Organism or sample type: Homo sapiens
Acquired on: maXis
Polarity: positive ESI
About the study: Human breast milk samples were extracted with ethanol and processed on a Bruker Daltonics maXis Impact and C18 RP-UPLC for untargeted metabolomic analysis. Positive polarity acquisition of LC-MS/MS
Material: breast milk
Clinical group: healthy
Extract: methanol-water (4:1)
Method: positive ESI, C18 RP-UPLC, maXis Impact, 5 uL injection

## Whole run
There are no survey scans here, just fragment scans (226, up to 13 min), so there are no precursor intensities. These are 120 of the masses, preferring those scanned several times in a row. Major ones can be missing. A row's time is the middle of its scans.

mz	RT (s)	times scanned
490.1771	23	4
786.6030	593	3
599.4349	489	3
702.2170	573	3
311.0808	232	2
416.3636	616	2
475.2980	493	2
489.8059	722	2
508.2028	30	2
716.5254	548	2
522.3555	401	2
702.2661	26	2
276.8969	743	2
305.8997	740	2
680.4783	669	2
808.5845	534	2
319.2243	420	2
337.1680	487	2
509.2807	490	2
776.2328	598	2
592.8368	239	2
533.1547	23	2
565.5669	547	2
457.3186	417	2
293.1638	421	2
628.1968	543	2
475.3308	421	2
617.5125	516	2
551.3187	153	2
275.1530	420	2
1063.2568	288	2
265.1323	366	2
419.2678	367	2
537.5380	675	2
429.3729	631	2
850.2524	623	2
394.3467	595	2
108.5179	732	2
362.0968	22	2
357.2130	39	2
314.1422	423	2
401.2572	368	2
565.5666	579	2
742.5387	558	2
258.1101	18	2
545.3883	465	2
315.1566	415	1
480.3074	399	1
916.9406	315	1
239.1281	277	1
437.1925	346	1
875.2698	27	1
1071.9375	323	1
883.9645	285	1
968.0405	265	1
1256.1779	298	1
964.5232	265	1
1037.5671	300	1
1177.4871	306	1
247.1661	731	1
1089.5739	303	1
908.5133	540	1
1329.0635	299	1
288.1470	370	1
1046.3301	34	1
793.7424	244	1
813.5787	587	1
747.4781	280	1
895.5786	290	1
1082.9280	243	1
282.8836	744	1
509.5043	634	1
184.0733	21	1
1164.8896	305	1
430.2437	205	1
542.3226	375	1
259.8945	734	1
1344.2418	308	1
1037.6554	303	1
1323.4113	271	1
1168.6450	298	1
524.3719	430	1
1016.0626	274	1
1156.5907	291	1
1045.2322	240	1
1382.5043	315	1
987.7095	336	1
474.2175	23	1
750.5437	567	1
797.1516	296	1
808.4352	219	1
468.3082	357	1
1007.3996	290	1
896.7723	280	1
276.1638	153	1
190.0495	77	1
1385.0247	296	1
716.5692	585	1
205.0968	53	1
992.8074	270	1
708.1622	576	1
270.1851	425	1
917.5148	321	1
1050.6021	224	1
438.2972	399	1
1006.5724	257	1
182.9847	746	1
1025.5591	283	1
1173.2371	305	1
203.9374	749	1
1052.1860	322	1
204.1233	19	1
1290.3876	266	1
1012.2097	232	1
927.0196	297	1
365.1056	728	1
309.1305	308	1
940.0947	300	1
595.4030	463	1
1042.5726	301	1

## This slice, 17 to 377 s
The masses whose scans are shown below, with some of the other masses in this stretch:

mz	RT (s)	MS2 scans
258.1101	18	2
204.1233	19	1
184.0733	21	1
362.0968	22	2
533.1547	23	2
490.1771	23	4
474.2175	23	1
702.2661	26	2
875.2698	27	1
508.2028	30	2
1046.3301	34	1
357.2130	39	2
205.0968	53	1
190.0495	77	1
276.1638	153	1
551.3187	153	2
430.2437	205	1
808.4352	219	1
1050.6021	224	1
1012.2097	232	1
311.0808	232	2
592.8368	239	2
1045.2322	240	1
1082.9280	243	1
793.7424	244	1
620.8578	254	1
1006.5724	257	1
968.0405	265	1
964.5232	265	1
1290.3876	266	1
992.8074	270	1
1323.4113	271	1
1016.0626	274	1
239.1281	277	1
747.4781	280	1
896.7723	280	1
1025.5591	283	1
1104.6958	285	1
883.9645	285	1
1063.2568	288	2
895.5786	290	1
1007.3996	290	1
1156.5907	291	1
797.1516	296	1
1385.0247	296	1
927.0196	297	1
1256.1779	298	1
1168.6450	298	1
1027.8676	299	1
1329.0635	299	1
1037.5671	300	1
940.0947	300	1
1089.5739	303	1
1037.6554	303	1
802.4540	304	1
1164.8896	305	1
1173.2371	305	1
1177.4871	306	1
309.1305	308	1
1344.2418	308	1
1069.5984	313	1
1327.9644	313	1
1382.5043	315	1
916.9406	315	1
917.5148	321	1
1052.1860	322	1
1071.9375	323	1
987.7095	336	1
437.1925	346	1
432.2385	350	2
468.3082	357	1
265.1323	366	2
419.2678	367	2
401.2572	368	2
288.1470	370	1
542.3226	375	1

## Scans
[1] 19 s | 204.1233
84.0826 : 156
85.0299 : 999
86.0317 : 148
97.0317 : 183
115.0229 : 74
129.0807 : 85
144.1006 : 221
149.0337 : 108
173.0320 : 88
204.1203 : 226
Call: Composition C9H18NO4+; not identified further.

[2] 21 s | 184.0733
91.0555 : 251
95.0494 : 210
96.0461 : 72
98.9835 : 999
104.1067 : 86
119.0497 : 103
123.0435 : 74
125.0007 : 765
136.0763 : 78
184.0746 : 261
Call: Composition C5H15NO4P+; not identified further. This scan alone may not settle the call.
Peak assignments: 98.9835 = H4O4P+ (loss of C5H11N); 104.1067 = C5H14NO+ (loss of HPO3); 125.0007 = C2H6O4P+ (loss of C3H9N); 184.0746 = precursor

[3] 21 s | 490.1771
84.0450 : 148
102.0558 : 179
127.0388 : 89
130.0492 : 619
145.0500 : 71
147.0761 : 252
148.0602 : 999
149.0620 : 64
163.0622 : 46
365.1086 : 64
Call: Reads as magnesium adduct ion (MgC17H30N4O11+).

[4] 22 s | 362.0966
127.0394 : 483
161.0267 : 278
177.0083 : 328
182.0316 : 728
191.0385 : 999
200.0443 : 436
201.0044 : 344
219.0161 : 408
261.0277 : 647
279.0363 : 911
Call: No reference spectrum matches. Formula: undetermined. Precursor loses C6H10O5 to 200.0443. Fragments with one fitting formula: 127.0394 C6H7O3+.

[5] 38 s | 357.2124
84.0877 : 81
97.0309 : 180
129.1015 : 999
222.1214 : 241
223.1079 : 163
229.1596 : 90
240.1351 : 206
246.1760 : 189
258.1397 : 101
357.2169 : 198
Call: Likely formula C16H28N4O5 ([M+H]+, ion C16H29N4O5+). This scan alone may not settle the call.
Peak assignments: 129.1015 = C6H13N2O+; 223.1079 = C11H15N2O3+; 240.1351 = C11H18N3O3+; 357.2169 = precursor

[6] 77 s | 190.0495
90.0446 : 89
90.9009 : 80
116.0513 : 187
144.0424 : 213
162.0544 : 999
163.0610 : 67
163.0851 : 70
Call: [M+H]+ of C10H7NO3, probably Kynurenic acid, O=C(O)c1cc(=O)c2ccccc2[nH]1. This scan alone may not settle the call.
Ranked candidates for C10H7NO3 [M+H]+: Kynurenic acid, O=C(O)c1cc(=O)c2ccccc2[nH]1: 0.75; 8-hydroxy-2-quinolinecarboxylic acid, O=C(O)c1ccc2cccc(O)c2n1: 0.03; something else: 0.22
Peak assignments: 162.0544 = C9H8NO2+ (loss of CO)

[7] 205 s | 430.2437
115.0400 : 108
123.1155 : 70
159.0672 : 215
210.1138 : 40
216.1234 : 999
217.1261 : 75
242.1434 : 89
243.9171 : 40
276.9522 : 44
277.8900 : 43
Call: Best ion formula, uncertain: C21H36NO8+. This scan alone may not settle the call.
Peak assignments: 159.0672 = C10H9NO+•; 216.1234 = C10H18NO4+

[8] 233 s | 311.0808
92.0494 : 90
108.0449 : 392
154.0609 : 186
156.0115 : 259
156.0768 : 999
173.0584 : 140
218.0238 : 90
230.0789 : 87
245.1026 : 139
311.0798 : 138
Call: [M+H]+ of C12H14N4O4S, probably Sulfadimethoxine, COc1cc(NS(=O)(=O)c2ccc(N)cc2)nc(OC)n1. Class: Benzene and substituted derivatives.
Ranked candidates for C12H14N4O4S [M+H]+: Sulfadimethoxine, COc1cc(NS(=O)(=O)c2ccc(N)cc2)nc(OC)n1: 0.78; sulphamoprine, COc1cc(OC)nc(NS(=O)(=O)c2ccc(N)cc2)n1: 0.09; Sulfadoxine, COc1ncnc(NS(=O)(=O)c2ccc(N)cc2)c1OC: 0.05; something else: 0.08
Peak assignments: 92.0494 = C6H6N+; 108.0449 = C6H6NO+; 154.0609 = C6H8N3O2+; 156.0115 = C6H6NO2S+; 156.0768 = C6H10N3O2+; 173.0584 = C9H7N3O+•; 218.0238 = C6H8N3O4S+ (loss of C6H7N); 245.1026 = C12H13N4O2+ (loss of H2O2S); 311.0798 = precursor

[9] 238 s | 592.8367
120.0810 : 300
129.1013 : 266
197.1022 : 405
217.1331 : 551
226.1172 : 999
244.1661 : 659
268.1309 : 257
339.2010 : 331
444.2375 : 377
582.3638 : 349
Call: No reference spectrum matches. Formula: undetermined. Fragments with one fitting formula: 120.0810 C8H10N+. Often a marker: 120.0810 (phenylalanine immonium); isomers are possible.

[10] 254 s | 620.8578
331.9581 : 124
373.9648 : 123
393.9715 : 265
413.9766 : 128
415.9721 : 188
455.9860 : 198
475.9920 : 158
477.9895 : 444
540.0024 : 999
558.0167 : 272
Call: Reads as inorganic or metal-containing ion.

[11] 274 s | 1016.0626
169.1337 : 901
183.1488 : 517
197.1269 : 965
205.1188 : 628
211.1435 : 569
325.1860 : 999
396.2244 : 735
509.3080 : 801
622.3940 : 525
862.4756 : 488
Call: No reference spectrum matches. Formula: undetermined. Fragments with one fitting formula: 169.1337 C9H17N2O+.

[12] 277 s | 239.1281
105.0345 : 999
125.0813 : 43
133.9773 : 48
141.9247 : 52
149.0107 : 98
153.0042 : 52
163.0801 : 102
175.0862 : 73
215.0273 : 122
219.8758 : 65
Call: Composition C13H19O4+; not identified further. This scan alone may not settle the call.

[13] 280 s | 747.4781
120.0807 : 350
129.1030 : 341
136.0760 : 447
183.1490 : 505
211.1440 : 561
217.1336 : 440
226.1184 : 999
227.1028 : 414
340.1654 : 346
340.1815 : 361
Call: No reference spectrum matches. Formula: undetermined. Fragments with one fitting formula: 136.0760 C8H10NO+, 129.1030 C6H13N2O+, 120.0807 C8H10N+. Often a marker: 136.0760 (tyrosine immonium), 120.0807 (phenylalanine immonium); isomers are possible.

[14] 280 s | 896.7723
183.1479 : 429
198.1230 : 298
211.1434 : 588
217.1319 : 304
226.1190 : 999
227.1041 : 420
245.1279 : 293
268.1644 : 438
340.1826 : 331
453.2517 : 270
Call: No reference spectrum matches. Formula: undetermined.

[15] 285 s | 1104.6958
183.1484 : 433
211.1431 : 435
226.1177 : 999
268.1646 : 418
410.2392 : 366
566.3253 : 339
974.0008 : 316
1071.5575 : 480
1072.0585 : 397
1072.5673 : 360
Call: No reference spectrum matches. Formula: undetermined.

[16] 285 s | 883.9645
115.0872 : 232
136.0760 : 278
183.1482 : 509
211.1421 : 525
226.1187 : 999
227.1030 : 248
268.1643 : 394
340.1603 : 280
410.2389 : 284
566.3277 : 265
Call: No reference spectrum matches. Formula: undetermined. Fragments with one fitting formula: 136.0760 C8H10NO+, 115.0872 C5H11N2O+. Often a marker: 136.0760 (tyrosine immonium); isomers are possible.

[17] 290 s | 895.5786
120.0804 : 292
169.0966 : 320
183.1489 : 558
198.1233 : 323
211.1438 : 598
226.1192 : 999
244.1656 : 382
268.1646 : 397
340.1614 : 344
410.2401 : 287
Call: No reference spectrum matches. Formula: undetermined. Fragments with one fitting formula: 120.0804 C8H10N+. Often a marker: 120.0804 (phenylalanine immonium); isomers are possible.

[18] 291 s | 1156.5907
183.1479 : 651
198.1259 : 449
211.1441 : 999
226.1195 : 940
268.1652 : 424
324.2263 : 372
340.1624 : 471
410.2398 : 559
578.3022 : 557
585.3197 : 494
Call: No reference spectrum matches. Formula: undetermined.

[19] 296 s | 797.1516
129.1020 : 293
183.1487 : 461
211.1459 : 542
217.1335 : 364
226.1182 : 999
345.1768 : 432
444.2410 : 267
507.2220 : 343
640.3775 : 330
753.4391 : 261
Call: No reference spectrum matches. Formula: undetermined.

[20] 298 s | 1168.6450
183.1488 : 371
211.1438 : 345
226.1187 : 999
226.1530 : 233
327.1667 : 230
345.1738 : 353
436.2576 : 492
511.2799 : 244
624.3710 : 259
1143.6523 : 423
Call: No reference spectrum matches. Formula: undetermined.

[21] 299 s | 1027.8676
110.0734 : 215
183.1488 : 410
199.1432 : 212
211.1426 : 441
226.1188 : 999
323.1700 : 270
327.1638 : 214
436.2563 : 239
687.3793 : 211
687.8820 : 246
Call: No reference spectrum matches. Formula: undetermined.

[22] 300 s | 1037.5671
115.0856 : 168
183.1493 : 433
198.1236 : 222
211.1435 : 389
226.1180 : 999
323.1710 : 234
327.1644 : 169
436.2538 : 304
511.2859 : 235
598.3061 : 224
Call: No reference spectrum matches. Formula: undetermined.

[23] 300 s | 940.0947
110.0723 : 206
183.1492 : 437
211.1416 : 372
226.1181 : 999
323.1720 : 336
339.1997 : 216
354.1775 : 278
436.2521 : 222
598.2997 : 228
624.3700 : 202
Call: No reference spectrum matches. Formula: undetermined.

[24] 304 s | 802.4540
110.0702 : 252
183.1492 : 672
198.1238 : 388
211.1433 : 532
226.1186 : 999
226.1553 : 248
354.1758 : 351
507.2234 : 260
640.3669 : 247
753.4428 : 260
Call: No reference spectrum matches. Formula: undetermined.

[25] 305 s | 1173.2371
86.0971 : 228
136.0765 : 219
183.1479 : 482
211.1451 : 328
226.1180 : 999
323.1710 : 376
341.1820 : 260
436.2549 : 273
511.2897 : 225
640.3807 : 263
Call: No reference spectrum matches. Formula: undetermined. Fragments with one fitting formula: 136.0765 C8H10NO+, 86.0971 C5H12N+. Often a marker: 136.0765 (tyrosine immonium), 86.0971 (leucine or isoleucine immonium); isomers are possible.

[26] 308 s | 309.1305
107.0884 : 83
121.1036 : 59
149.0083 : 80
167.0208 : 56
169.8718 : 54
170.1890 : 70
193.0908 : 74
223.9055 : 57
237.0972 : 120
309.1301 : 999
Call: Best ion formula, uncertain: C14H22NaO6+. Another ion of the same compound would help confirm this.

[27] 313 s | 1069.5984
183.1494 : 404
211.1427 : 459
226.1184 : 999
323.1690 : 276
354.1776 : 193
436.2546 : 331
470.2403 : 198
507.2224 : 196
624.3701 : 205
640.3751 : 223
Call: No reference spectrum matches. Formula: undetermined.

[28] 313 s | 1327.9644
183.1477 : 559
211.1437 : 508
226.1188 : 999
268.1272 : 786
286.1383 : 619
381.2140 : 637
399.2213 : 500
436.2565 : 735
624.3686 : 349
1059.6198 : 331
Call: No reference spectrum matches. Formula: undetermined.

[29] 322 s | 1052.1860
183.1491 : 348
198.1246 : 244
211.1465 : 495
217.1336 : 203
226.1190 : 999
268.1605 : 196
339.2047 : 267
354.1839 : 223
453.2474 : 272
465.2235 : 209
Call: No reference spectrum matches. Formula: undetermined.

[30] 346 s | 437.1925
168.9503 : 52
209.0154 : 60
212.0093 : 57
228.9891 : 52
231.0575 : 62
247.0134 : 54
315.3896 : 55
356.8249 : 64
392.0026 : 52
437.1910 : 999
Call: Best ion formula, uncertain: C24H30NaO6+. Another ion of the same compound would help confirm this.

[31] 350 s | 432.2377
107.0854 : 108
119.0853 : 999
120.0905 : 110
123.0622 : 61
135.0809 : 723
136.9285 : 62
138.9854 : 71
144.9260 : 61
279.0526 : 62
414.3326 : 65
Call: Composition C24H34NO6+; not identified further. This scan alone may not settle the call.
Peak assignments: 107.0854 = C8H11+; 119.0853 = C9H11+; 135.0809 = C9H11O+

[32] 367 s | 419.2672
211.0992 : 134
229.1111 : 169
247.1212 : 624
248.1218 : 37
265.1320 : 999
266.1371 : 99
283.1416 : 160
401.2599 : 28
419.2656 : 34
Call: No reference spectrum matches. Candidate ion formulas, none certain: C20H40N2O5P+ 0.12.

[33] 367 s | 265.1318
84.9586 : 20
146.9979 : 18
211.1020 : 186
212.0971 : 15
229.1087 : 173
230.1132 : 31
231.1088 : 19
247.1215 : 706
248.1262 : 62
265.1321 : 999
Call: Best ion formula, uncertain: C17H17N2O+. This scan alone may not settle the call.

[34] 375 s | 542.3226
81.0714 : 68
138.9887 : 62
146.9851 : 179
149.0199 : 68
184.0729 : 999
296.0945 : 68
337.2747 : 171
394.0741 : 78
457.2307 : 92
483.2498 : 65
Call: Likely the lipid LPC 20:5 (C28H48NO7P, [M+H]+).
Peak assignments: 146.9851 = C4H4O4P+; 184.0729 = C5H15NO4P+; 337.2747 = C21H37O3+; 483.2498 = C25H40O7P+ (loss of C3H9N)

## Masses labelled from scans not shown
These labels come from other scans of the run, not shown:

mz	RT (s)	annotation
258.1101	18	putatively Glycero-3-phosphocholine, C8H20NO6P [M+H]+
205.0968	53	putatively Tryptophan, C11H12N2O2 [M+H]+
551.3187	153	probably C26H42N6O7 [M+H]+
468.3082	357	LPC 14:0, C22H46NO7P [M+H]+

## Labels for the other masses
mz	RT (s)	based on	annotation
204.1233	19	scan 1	probably C9H18NO4+
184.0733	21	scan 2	probably C5H15NO4P+
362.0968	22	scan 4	unknown
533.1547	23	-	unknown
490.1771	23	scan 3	probably a magnesium adduct ion
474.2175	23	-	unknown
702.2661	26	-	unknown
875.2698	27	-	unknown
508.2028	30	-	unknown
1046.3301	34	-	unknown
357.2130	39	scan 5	probably C16H28N4O5 [M+H]+
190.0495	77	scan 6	likely Kynurenic acid, C10H7NO3 [M+H]+
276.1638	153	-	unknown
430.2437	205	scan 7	tentatively C21H36NO8+
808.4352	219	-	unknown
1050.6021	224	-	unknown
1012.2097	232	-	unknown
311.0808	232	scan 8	likely Sulfadimethoxine, C12H14N4O4S [M+H]+, often an added standard
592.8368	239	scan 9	unknown
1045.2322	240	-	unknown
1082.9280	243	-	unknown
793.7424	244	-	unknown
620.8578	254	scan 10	probably an inorganic or metal-containing ion
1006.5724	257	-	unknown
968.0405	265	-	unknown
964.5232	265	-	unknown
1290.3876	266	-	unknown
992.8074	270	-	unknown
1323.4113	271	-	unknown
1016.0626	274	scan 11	unknown
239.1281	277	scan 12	probably C13H19O4+
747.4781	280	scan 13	unknown
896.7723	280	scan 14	unknown
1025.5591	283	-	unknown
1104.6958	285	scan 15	unknown
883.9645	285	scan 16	unknown
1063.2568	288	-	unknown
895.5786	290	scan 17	unknown
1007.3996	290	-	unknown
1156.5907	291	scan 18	unknown
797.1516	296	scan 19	unknown
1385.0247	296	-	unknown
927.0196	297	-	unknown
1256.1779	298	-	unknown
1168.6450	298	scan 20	unknown
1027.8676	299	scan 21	unknown
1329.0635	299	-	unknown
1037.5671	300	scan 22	unknown
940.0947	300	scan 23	unknown
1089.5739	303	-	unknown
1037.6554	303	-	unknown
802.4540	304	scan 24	unknown
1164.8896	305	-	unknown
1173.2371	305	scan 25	unknown
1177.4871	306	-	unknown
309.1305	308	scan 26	tentatively C14H22NaO6+
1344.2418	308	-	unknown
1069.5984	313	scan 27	unknown
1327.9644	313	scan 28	unknown
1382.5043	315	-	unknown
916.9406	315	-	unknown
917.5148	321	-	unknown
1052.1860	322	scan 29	unknown
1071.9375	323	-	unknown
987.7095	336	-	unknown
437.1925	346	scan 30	tentatively C24H30NaO6+
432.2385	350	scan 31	probably C24H34NO6+
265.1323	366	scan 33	tentatively C17H17N2O+
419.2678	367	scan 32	unknown
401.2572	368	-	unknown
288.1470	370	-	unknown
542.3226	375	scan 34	likely LPC 20:5, C28H48NO7P [M+H]+